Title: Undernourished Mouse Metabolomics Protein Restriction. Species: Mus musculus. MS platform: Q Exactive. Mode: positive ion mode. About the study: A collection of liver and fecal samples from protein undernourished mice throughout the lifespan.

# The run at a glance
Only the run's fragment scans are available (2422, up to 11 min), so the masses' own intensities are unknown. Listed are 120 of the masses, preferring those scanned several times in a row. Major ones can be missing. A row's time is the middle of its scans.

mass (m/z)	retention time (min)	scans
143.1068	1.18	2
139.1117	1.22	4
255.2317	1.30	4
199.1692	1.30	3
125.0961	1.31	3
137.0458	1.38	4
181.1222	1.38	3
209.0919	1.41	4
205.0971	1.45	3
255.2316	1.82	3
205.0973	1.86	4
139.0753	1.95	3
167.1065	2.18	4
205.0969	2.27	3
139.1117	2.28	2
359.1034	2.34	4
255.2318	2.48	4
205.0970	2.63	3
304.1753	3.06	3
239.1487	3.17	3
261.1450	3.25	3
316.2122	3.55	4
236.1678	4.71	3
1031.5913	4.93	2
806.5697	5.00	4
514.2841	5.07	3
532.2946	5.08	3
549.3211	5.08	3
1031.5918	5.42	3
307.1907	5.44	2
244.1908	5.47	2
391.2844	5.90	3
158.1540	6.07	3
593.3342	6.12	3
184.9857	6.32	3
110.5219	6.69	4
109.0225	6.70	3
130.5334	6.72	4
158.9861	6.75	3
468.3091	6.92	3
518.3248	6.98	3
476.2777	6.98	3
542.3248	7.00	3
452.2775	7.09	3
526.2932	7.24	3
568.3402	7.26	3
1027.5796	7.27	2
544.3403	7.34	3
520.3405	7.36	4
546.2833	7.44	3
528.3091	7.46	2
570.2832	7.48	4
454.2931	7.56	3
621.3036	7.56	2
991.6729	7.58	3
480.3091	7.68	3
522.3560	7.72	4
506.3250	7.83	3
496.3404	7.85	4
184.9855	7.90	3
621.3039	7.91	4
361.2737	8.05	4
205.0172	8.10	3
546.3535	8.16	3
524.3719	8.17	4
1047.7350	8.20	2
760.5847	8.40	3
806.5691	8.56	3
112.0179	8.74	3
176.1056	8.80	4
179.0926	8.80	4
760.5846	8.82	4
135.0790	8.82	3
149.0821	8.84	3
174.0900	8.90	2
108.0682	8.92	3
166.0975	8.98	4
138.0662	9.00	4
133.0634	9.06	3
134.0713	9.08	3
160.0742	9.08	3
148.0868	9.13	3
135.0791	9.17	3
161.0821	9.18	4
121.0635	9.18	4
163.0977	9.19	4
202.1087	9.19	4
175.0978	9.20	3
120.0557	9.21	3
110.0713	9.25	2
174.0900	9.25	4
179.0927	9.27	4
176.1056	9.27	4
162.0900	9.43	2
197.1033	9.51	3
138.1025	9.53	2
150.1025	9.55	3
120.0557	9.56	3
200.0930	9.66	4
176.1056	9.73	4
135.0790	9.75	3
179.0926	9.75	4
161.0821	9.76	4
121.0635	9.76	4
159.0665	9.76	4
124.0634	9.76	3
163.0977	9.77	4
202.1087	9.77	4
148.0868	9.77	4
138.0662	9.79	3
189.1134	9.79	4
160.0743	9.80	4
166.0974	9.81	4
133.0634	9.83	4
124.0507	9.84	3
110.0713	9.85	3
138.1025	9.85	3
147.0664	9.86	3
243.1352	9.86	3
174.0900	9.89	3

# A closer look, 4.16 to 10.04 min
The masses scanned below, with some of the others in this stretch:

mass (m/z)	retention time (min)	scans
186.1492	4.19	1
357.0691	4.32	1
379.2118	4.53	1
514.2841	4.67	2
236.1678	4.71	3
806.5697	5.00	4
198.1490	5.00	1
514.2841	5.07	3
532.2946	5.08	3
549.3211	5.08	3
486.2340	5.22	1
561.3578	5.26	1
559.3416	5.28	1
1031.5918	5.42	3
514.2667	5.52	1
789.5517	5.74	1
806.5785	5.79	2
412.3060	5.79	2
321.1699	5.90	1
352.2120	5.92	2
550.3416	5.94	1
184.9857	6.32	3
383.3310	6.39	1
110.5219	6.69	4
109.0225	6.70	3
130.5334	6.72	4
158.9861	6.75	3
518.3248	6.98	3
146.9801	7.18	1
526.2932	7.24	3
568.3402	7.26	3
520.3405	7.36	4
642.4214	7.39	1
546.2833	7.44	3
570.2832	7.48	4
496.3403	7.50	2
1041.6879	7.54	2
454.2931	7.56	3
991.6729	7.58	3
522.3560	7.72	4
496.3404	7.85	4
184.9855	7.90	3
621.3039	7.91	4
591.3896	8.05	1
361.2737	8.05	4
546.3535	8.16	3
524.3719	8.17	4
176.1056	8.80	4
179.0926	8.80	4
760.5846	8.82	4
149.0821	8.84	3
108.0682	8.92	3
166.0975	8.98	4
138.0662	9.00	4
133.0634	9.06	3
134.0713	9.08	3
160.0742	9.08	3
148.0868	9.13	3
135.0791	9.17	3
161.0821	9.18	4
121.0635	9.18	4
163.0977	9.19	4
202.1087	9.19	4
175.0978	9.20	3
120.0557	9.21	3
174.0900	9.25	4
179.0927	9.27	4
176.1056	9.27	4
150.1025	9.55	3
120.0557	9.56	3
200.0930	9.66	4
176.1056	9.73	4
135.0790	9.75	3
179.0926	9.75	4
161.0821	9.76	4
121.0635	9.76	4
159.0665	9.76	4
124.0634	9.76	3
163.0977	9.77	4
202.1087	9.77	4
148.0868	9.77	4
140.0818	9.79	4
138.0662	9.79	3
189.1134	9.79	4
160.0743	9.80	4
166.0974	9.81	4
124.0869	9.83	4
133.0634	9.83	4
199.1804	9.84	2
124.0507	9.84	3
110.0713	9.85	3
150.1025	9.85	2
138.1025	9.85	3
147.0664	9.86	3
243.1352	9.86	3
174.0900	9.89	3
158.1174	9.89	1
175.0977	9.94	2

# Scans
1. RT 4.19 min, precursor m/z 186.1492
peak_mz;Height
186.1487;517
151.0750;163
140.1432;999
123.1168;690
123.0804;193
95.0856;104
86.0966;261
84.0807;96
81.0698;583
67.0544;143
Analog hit: 2-amino-3-hydroxynonanoic acid | CCCCCCC(O)C(N)C(=O)O | [M+H-H2O]+ | delta +14.0157 | +CH2. Ion formula C10H20NO2+. Treat the relationship as a lead only.
Fragment ions: 186.1487: C10H20NO2+ (precursor); 140.1432: C9H18N+ loss of CH2O2; 123.1168: C9H15+ loss of CH5NO2; 95.0856: C7H11+ loss of C3H9NO2; 84.0807: C5H10N+; 81.0698: C6H9+; 67.0544: C5H7+

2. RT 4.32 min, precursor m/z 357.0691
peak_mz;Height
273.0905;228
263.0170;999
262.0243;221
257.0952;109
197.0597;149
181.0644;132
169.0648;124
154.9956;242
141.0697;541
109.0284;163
Formula candidates: C13H17N4O4S2+ 0.09. By mass alone: 141.0697 C11H9+, 109.0284 C6H5O2+.

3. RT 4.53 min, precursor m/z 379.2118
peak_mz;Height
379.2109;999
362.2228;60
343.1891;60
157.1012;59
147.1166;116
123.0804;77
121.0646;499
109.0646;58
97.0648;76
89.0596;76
The ion is C21H31O6+.
Fragment ions: 379.2109: C21H31O6+ (precursor); 343.1891: C21H27O4+ loss of 2 H2O; 157.1012: C12H13+; 147.1166: C11H15+; 123.0804: C8H11O+; 121.0646: C8H9O+; 109.0646: C7H9O+; 97.0648: C6H9O+

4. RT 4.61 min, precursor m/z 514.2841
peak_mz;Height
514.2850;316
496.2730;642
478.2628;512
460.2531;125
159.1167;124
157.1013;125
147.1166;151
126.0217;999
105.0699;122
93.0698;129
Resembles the [M+H-H2O]+ spectrum of taurohyocholic acid (CC(CCC(=O)NCCS(=O)(=O)O)C1CCC2C3C(O)C(O)C4CC(O)CCC4(C)C3CCC12C, m/z 498.2884); the precursor differs by +O. Ion formula C26H44NO7S+. Treat the relationship as a lead only.
Fragment ions: 514.2850: C26H44NO7S+ (precursor); 496.2730: C26H42NO6S+ loss of H2O; 478.2628: C26H40NO5S+ loss of 2 H2O; 159.1167: C12H15+; 147.1166: C11H15+; 126.0217: C2H8NO3S+; 105.0699: C8H9+

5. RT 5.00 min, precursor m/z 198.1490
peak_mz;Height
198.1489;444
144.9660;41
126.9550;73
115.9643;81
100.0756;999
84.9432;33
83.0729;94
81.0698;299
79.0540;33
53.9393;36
The ion is C11H20NO2+.
Fragment ions: 198.1489: C11H20NO2+ (precursor); 100.0756: C5H10NO+ loss of C6H10O; 81.0698: C6H9+

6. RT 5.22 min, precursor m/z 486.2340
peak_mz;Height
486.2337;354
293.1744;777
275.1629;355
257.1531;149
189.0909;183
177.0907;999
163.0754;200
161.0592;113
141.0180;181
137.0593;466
Likely formula C23H32O10 ([M+NH4]+, ion C23H36NO10+).
Fragment ions: 486.2337: C23H36NO10+ (precursor); 293.1744: C17H25O4+; 275.1629: C17H23O3+; 257.1531: C17H21O2+; 189.0909: C12H13O2+; 177.0907: C11H13O2+; 163.0754: C10H11O2+; 161.0592: C10H9O2+; 141.0180: C6H5O4+; 137.0593: C8H9O2+

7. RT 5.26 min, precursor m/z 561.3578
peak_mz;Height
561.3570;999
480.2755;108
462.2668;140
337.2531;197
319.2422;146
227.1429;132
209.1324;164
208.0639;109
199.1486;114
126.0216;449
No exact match. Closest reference: Taurocholic acid, CC(CCC(=O)NCCS(=O)(=O)O)C1CCC2C3C(O)CC4CC(O)CCC4(C)C3CC(O)C12C ([M+NH4]+ 533.3255), shifted by +28.0313 (+C2H4). So [M+NH4]+ of C28H49NO7S. The formula is firmer than the structure.
Fragment ions: 561.3570: C28H53N2O7S+ (precursor); 480.2755: C26H42NO5S+; 462.2668: C26H40NO4S+; 319.2422: C16H35N2O2S+; 227.1429: C16H19O+; 208.0639: C7H14NO4S+; 199.1486: C15H19+; 126.0216: C2H8NO3S+

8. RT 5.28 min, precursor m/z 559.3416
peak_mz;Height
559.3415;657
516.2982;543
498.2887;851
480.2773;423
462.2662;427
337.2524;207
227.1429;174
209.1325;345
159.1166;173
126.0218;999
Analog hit: Taurocholic acid | CC(CCC(=O)NCCS(=O)(=O)O)C1CCC2C3C(O)CC4CC(O)CCC4(C)C3CC(O)C12C | [M+NH4]+ | delta +26.0157 | +C2H2. So [M+NH4]+ of C28H47NO7S. Likely change: C2H2 more (two carbons and a double bond). The link is tentative.
Fragment ions: 559.3415: C28H51N2O7S+ (precursor); 498.2887: C26H44NO6S+ loss of C2H7NO; 480.2773: C26H42NO5S+; 462.2662: C26H40NO4S+; 337.2524: C16H37N2O3S+; 227.1429: C16H19O+; 159.1166: C12H15+; 126.0218: C2H8NO3S+

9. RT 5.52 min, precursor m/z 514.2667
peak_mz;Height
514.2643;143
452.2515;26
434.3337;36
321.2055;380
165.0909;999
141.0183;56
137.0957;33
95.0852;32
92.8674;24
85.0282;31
Likely formula C25H36O10 ([M+NH4]+, ion C25H40NO10+). Likely class: Organooxygen compounds.
Fragment ions: 514.2643: C25H40NO10+ (precursor); 321.2055: C19H29O4+; 165.0909: C10H13O2+; 141.0183: C6H5O4+
Structure candidates for C25H36O10 [M+NH4]+, most likely first: alpha-CMBHC glucuronide, Cc1c(C)c2c(c(C)c1OC1OC(C(=O)O)C(O)C(O)C1O)CCC(C)(CCCC(C)C(=O)O)O2 (16%); something else (84%)

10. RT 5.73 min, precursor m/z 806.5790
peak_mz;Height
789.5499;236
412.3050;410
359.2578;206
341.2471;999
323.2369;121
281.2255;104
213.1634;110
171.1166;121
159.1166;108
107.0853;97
[2M+NH4]+ of C23H38O5; probably Norcholic acid, CC(CC(=O)O)C1CCC2C3C(O)CC4CC(O)CCC4(C)C3CC(O)C12C or a near isomer. Likely class: Steroids and steroid derivatives. Another ion of the same compound would help confirm this.
Fragment ions: 789.5499: C46H77O10+ loss of NH3; 412.3050: C23H42NO5+; 359.2578: C23H35O3+; 341.2471: C23H33O2+; 323.2369: C23H31O+; 281.2255: C21H29+; 213.1634: C16H21+; 171.1166: C13H15+; 159.1166: C12H15+; 107.0853: C8H11+

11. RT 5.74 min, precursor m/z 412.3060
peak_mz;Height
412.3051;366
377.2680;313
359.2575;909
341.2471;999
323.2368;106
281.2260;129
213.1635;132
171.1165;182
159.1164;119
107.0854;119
Comes out with scan 10, and together they fit one molecule, C23H38O5, as [2M+NH4]+ there and [M+NH4]+ here. The ion is then C23H42NO5+.
Fragment ions: 412.3051: C23H42NO5+ (precursor); 377.2680: C23H37O4+ loss of H2O + NH3; 359.2575: C23H35O3+ loss of 2 H2O + NH3; 341.2471: C23H33O2+; 323.2368: C23H31O+; 281.2260: C21H29+; 213.1635: C16H21+; 171.1165: C13H15+; 159.1164: C12H15+; 107.0854: C8H11+

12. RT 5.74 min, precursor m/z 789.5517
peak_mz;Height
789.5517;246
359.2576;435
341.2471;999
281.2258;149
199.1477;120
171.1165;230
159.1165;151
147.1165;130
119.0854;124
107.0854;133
Appears at about the same time as scan 10, and together they fit one molecule, C23H38O5, as [2M+NH4]+ there and [2M+H]+ here. The ion is then C46H77O10+.
Fragment ions: 789.5517: C46H77O10+ (precursor); 359.2576: C23H35O3+; 341.2471: C23H33O2+; 281.2258: C21H29+; 199.1477: C15H19+; 171.1165: C13H15+; 159.1165: C12H15+; 147.1165: C11H15+; 119.0854: C9H11+; 107.0854: C8H11+

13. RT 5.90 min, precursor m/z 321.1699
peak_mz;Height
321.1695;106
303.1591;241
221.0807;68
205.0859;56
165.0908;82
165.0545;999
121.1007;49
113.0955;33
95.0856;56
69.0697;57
Likely formula C18H24O5 ([M+H]+, ion C18H25O5+).
Fragment ions: 321.1695: C18H25O5+ (precursor); 303.1591: C18H23O4+ loss of H2O; 221.0807: C12H13O4+; 205.0859: C12H13O3+; 165.0908: C10H13O2+; 165.0545: C9H9O3+; 121.1007: C9H13+; 95.0856: C7H11+; 69.0697: C5H9+

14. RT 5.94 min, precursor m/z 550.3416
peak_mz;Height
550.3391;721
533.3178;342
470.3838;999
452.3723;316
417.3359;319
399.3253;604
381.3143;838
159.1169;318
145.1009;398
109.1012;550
The ion is C27H52NO8S+. Likely class: Steroids and steroid derivatives.
Fragment ions: 550.3391: C27H52NO8S+ (precursor); 470.3838: C27H52NO5+ loss of SO3; 452.3723: C27H50NO4+ loss of H2O4S; 159.1169: C12H15+; 145.1009: C11H13+; 109.1012: C8H13+

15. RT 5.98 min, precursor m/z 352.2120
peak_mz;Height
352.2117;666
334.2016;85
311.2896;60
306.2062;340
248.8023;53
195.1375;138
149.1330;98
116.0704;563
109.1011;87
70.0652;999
Likely formula C19H29NO5 ([M+H]+, ion C19H30NO5+). Likely class: Carboxylic acids and derivatives.
Fragment ions: 352.2117: C19H30NO5+ (precursor); 334.2016: C19H28NO4+ loss of H2O; 306.2062: C18H28NO3+ loss of CH2O2; 195.1375: C12H19O2+; 149.1330: C11H17+; 116.0704: C5H10NO2+; 109.1011: C8H13+; 70.0652: C4H8N+

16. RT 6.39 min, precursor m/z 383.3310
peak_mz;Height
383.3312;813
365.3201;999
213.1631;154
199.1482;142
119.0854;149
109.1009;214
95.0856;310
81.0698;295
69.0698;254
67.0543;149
The ion is C27H43O+. Likely class: Steroids and steroid derivatives.
Fragment ions: 383.3312: C27H43O+ (precursor); 365.3201: C27H41+ loss of H2O; 213.1631: C16H21+; 199.1482: C15H19+; 119.0854: C9H11+; 109.1009: C8H13+; 95.0856: C7H11+; 81.0698: C6H9+; 69.0698: C5H9+; 67.0543: C5H7+

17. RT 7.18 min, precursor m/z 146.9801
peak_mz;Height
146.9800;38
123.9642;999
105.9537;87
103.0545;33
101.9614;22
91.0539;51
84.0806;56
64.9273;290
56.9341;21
Reads as magnesium adduct ion (MgC2H4N2O2Cl+).

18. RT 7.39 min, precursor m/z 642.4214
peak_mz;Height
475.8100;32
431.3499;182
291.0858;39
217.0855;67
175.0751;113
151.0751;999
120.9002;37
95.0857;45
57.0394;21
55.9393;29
Likely formula C34H56O10 ([M+NH4]+, ion C34H60NO10+). Likely class: Prenol lipids.
Fragment ions: 431.3499: C28H47O3+; 217.0855: C13H13O3+; 175.0751: C11H11O2+; 151.0751: C9H11O2+; 95.0857: C7H11+

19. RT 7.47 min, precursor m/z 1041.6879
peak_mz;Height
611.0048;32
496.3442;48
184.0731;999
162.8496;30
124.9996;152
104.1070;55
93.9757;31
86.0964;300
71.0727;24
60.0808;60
By mass alone: 104.1070 C5H14NO+, 86.0964 C5H12N+, 60.0808 C3H10N+.

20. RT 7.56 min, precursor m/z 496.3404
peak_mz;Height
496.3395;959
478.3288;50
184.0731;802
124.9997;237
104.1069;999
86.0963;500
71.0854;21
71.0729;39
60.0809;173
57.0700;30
[M+H]+ of LPC 16:0, C24H50NO7P (rule-based lipid annotation).
Fragment ions: 496.3395: C24H51NO7P+ (precursor); 478.3288: C24H49NO6P+ loss of H2O; 184.0731: C5H15NO4P+; 124.9997: C2H6O4P+; 104.1069: C5H14NO+; 86.0963: C5H12N+; 60.0809: C3H10N+

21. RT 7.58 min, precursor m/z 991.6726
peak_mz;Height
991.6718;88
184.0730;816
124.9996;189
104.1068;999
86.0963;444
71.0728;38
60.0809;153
Elutes with scan 20, and together they fit one molecule, C24H50NO7P, as [M+H]+ there and [2M+H]+ here. That would make the ion C48H101N2O14P2+.
Fragment ions: 991.6718: C48H101N2O14P2+ (precursor); 184.0730: C5H15NO4P+; 124.9996: C2H6O4P+; 104.1068: C5H14NO+; 86.0963: C5H12N+; 60.0809: C3H10N+

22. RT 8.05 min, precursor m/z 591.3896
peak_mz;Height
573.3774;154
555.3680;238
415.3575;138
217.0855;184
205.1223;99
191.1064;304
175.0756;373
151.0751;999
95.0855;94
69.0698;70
Best ion formula, uncertain: C34H55O8+.
Fragment ions: 573.3774: C34H53O7+ loss of H2O; 555.3680: C34H51O6+ loss of 2 H2O; 415.3575: C28H47O2+; 217.0855: C13H13O3+; 205.1223: C13H17O2+; 191.1064: C12H15O2+; 175.0756: C11H11O2+; 151.0751: C9H11O2+; 95.0855: C7H11+; 69.0698: C5H9+

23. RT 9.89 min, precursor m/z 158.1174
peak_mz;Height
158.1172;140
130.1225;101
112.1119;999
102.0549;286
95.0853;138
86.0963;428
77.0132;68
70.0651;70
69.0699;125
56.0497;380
Likely formula C8H15NO2 ([M+H]+, ion C8H16NO2+).
Fragment ions: 158.1172: C8H16NO2+ (precursor); 130.1225: C7H16NO+ loss of CO; 112.1119: C7H14N+ loss of CH2O2; 102.0549: C4H8NO2+ loss of C4H8; 95.0853: C7H11+ loss of CH5NO2; 86.0963: C5H12N+ loss of C3H4O2; 70.0651: C4H8N+ loss of C4H8O2; 69.0699: C5H9+ loss of C3H7NO2; 56.0497: C3H6N+
Structure candidates for C8H15NO2 [M+H]+, most likely first: 2-(ethenylamino)-4-methylpentanoic acid, C=CNC(CC(C)C)C(=O)O (13%); 2-methyl-4-(2-methylpropyl)-1,3-oxazolidin-5-one, CC(C)CC1NC(C)OC1=O (4%); something else (83%)

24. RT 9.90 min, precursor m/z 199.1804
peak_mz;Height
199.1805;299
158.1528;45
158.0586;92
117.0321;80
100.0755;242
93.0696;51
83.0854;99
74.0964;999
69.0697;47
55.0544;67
Likely formula C11H22N2O ([M+H]+, ion C11H23N2O+). Likely class: Organic carbonic acids and derivatives.
Fragment ions: 199.1805: C11H23N2O+ (precursor); 158.1528: C9H20NO+ loss of C2H3N; 100.0755: C5H10NO+ loss of C6H13N; 93.0696: C7H9+; 83.0854: C6H11+; 74.0964: C4H12N+; 69.0697: C5H9+; 55.0544: C4H7+
Structure candidates for C11H22N2O [M+H]+, most likely first: 3-cyclohexyl-1,1-diethylurea, CCN(CC)C(=O)NC1CCCCC1 (20%); something else (80%)

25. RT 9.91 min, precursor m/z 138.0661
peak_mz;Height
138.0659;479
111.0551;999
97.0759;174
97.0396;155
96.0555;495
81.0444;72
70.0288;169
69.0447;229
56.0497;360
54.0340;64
The ion is C6H8N3O+.
Fragment ions: 138.0659: C6H8N3O+ (precursor); 111.0551: C5H7N2O+ loss of HCN; 97.0396: C4H5N2O+ loss of C2H3N; 96.0555: C4H6N3+ loss of C2H2O; 81.0444: C4H5N2+ loss of C2H3NO; 70.0288: C3H4NO+ loss of C3H4N2; 69.0447: C3H5N2+ loss of C3H3NO; 56.0497: C3H6N+ loss of C3H2N2O; 54.0340: C3H4N+ loss of C3H4N2O

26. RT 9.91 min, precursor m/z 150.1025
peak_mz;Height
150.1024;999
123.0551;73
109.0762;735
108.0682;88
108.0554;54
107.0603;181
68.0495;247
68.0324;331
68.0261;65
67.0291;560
The ion is C8H12N3+.
Fragment ions: 150.1024: C8H12N3+ (precursor); 109.0762: C6H9N2+ loss of C2H3N; 108.0682: C6H8N2+•; 108.0554: C5H6N3+ loss of C3H6; 107.0603: C6H7N2+ loss of C2H5N; 68.0495: C4H6N+ loss of C4H6N2; 67.0291: C3H3N2+ loss of C5H9N

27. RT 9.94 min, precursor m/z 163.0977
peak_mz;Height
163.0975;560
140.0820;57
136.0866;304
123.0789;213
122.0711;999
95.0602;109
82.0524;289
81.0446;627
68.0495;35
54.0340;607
The ion is C8H11N4+.
Fragment ions: 163.0975: C8H11N4+ (precursor); 136.0866: C7H10N3+ loss of HCN; 123.0789: C6H9N3+•; 122.0711: C6H8N3+ loss of C2H3N; 95.0602: C5H7N2+ loss of C3H4N2; 81.0446: C4H5N2+ loss of C4H6N2; 54.0340: C3H4N+

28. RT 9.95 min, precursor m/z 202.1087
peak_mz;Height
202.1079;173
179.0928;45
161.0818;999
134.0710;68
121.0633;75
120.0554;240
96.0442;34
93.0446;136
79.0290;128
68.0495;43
The ion is C10H12N5+.
Fragment ions: 202.1079: C10H12N5+ (precursor); 161.0818: C8H9N4+ loss of C2H3N; 134.0710: C7H8N3+ loss of C3H4N2; 120.0554: C6H6N3+ loss of C4H6N2; 93.0446: C5H5N2+; 79.0290: C4H3N2+; 68.0495: C4H6N+

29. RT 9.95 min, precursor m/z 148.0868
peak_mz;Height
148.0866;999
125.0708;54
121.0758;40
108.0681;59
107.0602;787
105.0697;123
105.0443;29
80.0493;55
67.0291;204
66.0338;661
The ion is C8H10N3+.
Fragment ions: 148.0866: C8H10N3+ (precursor); 121.0758: C7H9N2+ loss of HCN; 107.0602: C6H7N2+ loss of C2H3N; 80.0493: C5H6N+ loss of C3H4N2; 67.0291: C3H3N2+ loss of C5H7N; 66.0338: C4H4N+ loss of C4H6N2

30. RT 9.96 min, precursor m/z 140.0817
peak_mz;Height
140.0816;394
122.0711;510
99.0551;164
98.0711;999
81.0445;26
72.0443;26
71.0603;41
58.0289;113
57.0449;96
Likely formula C6H9N3O ([M+H]+, ion C6H10N3O+). Likely class: Organonitrogen compounds.
Fragment ions: 140.0816: C6H10N3O+ (precursor); 122.0711: C6H8N3+ loss of H2O; 99.0551: C4H7N2O+ loss of C2H3N; 98.0711: C4H8N3+ loss of C2H2O; 71.0603: C3H7N2+ loss of C3H3NO; 58.0289: C2H4NO+ loss of C4H6N2; 57.0449: C2H5N2+ loss of C4H5NO
Structure candidates for C6H9N3O [M+H]+, most likely first: N-(1-methylpyrazol-4-yl)acetamide, CC(=O)Nc1cnn(C)c1 (7%); N-(2-methyl-1H-imidazol-5-yl)acetamide, CC(=O)Nc1cnc(C)[nH]1 (6%); something else (87%)

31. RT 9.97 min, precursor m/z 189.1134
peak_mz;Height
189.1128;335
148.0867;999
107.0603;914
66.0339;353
The ion is C10H13N4+.
Fragment ions: 189.1128: C10H13N4+ (precursor); 148.0867: C8H10N3+ loss of C2H3N; 107.0603: C6H7N2+ loss of C4H6N2; 66.0339: C4H4N+

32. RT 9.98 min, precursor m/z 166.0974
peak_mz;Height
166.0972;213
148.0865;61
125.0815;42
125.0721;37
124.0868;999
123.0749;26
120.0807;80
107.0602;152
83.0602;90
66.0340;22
The ion is C8H12N3O+.
Fragment ions: 166.0972: C8H12N3O+ (precursor); 148.0865: C8H10N3+ loss of H2O; 124.0868: C6H10N3+ loss of C2H2O; 107.0602: C6H7N2+ loss of C2H5NO; 83.0602: C4H7N2+ loss of C4H5NO

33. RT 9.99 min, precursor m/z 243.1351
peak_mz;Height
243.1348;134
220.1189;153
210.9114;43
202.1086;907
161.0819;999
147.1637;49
The ion is C12H15N6+.
Fragment ions: 243.1348: C12H15N6+ (precursor); 202.1086: C10H12N5+ loss of C2H3N; 161.0819: C8H9N4+ loss of C4H6N2

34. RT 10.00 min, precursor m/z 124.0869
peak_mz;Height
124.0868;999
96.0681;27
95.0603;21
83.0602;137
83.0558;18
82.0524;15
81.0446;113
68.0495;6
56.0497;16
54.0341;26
The ion is C6H10N3+.
Fragment ions: 124.0868: C6H10N3+ (precursor); 95.0603: C5H7N2+ loss of CH3N; 83.0602: C4H7N2+ loss of C2H3N; 81.0446: C4H5N2+ loss of C2H5N; 68.0495: C4H6N+ loss of C2H4N2; 56.0497: C3H6N+ loss of C3H4N2; 54.0341: C3H4N+ loss of C3H6N2

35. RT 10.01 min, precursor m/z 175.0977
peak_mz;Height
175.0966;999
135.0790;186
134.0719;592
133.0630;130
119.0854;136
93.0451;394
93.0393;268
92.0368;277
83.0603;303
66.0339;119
The ion is C9H11N4+.
Fragment ions: 175.0966: C9H11N4+ (precursor); 135.0790: C7H9N3+•; 134.0719: C7H8N3+ loss of C2H3N; 133.0630: C7H7N3+•; 93.0451: C5H5N2+ loss of C4H6N2; 92.0368: C5H4N2+•; 83.0603: C4H7N2+ loss of C5H4N2; 66.0339: C4H4N+

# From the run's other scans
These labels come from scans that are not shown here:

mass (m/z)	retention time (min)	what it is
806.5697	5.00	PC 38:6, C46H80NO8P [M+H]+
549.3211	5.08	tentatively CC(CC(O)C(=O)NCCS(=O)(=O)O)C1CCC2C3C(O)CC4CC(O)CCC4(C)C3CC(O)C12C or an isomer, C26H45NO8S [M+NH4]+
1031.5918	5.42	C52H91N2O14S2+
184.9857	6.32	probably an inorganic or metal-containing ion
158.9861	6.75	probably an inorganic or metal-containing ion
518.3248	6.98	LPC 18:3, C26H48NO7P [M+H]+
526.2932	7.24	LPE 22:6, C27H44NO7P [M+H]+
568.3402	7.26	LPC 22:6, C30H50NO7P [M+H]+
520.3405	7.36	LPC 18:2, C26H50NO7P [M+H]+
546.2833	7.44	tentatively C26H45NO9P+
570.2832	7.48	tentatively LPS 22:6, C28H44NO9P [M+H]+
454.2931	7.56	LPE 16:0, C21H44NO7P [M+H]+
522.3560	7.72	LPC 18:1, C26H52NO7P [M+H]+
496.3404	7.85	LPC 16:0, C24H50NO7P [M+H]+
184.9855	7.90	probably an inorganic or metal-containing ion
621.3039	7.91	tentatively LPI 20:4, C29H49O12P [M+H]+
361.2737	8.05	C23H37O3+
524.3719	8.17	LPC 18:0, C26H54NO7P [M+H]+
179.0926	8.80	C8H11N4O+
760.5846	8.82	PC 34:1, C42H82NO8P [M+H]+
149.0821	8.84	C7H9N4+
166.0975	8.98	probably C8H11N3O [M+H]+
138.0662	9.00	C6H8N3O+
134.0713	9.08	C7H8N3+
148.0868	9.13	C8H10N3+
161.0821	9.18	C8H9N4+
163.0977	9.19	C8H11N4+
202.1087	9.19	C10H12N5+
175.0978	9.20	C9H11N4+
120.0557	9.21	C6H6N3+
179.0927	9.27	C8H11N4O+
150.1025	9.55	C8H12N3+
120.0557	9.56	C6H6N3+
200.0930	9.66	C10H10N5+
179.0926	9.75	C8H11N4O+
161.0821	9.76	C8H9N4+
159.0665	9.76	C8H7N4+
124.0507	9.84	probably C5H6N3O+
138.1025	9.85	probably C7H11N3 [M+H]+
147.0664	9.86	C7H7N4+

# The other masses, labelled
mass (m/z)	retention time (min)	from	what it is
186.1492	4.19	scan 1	C10H20NO2+
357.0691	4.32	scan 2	not assigned
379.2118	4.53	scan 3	C21H31O6+
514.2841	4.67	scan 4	C26H44NO7S+
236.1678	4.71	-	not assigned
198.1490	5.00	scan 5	C11H20NO2+
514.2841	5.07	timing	probably [M+H-H2O]+ of the molecule that gives 549.3211 (C26H45NO8S)
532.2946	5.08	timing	probably [M+H]+ of the molecule that gives 549.3211 (C26H45NO8S)
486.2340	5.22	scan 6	probably C23H32O10 [M+NH4]+
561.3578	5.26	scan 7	probably C28H49NO7S [M+NH4]+
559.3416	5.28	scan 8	probably C28H47NO7S [M+NH4]+
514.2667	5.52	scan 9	probably C25H36O10 [M+NH4]+
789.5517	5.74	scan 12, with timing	probably [2M+H]+ of the molecule that gives 806.5785 (likely Norcholic acid or an isomer)
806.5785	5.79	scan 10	likely Norcholic acid or an isomer, C23H38O5 [2M+NH4]+
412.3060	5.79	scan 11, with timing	probably [M+NH4]+ of the molecule that gives 806.5785 (likely Norcholic acid or an isomer)
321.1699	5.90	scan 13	probably C18H24O5 [M+H]+
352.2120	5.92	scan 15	probably C19H29NO5 [M+H]+
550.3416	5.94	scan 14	C27H52NO8S+
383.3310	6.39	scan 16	C27H43O+
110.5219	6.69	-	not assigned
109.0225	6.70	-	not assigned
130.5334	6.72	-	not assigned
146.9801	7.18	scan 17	probably a magnesium adduct ion
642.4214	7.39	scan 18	probably C34H56O10 [M+NH4]+
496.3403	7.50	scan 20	LPC 16:0, C24H50NO7P [M+H]+
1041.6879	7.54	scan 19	not assigned
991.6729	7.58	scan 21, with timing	probably [2M+H]+ of the molecule that gives 496.3403 (LPC 16:0)
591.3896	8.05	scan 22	tentatively C34H55O8+
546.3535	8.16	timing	probably [M+Na]+ of the molecule that gives 524.3719 (LPC 18:0)
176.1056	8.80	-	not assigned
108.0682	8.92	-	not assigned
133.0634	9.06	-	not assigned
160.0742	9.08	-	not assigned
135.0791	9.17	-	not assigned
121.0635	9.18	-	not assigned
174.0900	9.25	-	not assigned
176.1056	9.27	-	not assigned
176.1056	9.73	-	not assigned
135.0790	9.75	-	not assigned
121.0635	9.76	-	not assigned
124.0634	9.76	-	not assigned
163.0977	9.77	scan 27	C8H11N4+
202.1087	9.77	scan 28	C10H12N5+
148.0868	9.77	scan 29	C8H10N3+
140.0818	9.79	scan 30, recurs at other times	probably C6H9N3O [M+H]+ (perhaps background, or a peak's tail)
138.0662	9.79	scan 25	C6H8N3O+
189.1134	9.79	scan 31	C10H13N4+
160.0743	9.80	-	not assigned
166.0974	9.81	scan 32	C8H12N3O+
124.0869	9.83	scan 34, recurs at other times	C6H10N3+ (perhaps background, or a peak's tail)
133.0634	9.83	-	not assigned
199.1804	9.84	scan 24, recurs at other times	probably C11H22N2O [M+H]+ (perhaps background, or a peak's tail)
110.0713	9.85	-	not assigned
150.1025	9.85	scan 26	C8H12N3+
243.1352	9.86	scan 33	C12H15N6+
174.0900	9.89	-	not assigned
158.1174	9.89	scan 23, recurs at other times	probably C8H15NO2 [M+H]+ (perhaps background, or a peak's tail)
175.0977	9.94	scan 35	C9H11N4+

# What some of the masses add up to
- At 5.08 min, 3 masses probably come from one molecule, tentatively CC(CC(O)C(=O)NCCS(=O)(=O)O)C1CCC2C3C(O)CC4CC(O)CCC4(C)C3CC(O)C12C or an isomer (C26H45NO8S): 549.3211 [M+NH4]+, 532.2946 [M+H]+ and 514.2841 [M+H-H2O]+.
- At 5.79 min, 3 masses probably come from one molecule, likely Norcholic acid or an isomer (C23H38O5): 806.5785 [2M+NH4]+, 412.3060 [M+NH4]+ and 789.5517 [2M+H]+.
- At 7.50 min, 2 masses probably come from one molecule, LPC 16:0 (C24H50NO7P): 496.3403 [M+H]+ and 991.6729 [2M+H]+.
- At 8.17 min, 2 masses probably come from one molecule, LPC 18:0 (C26H54NO7P): 524.3719 [M+H]+ and 546.3535 [M+Na]+.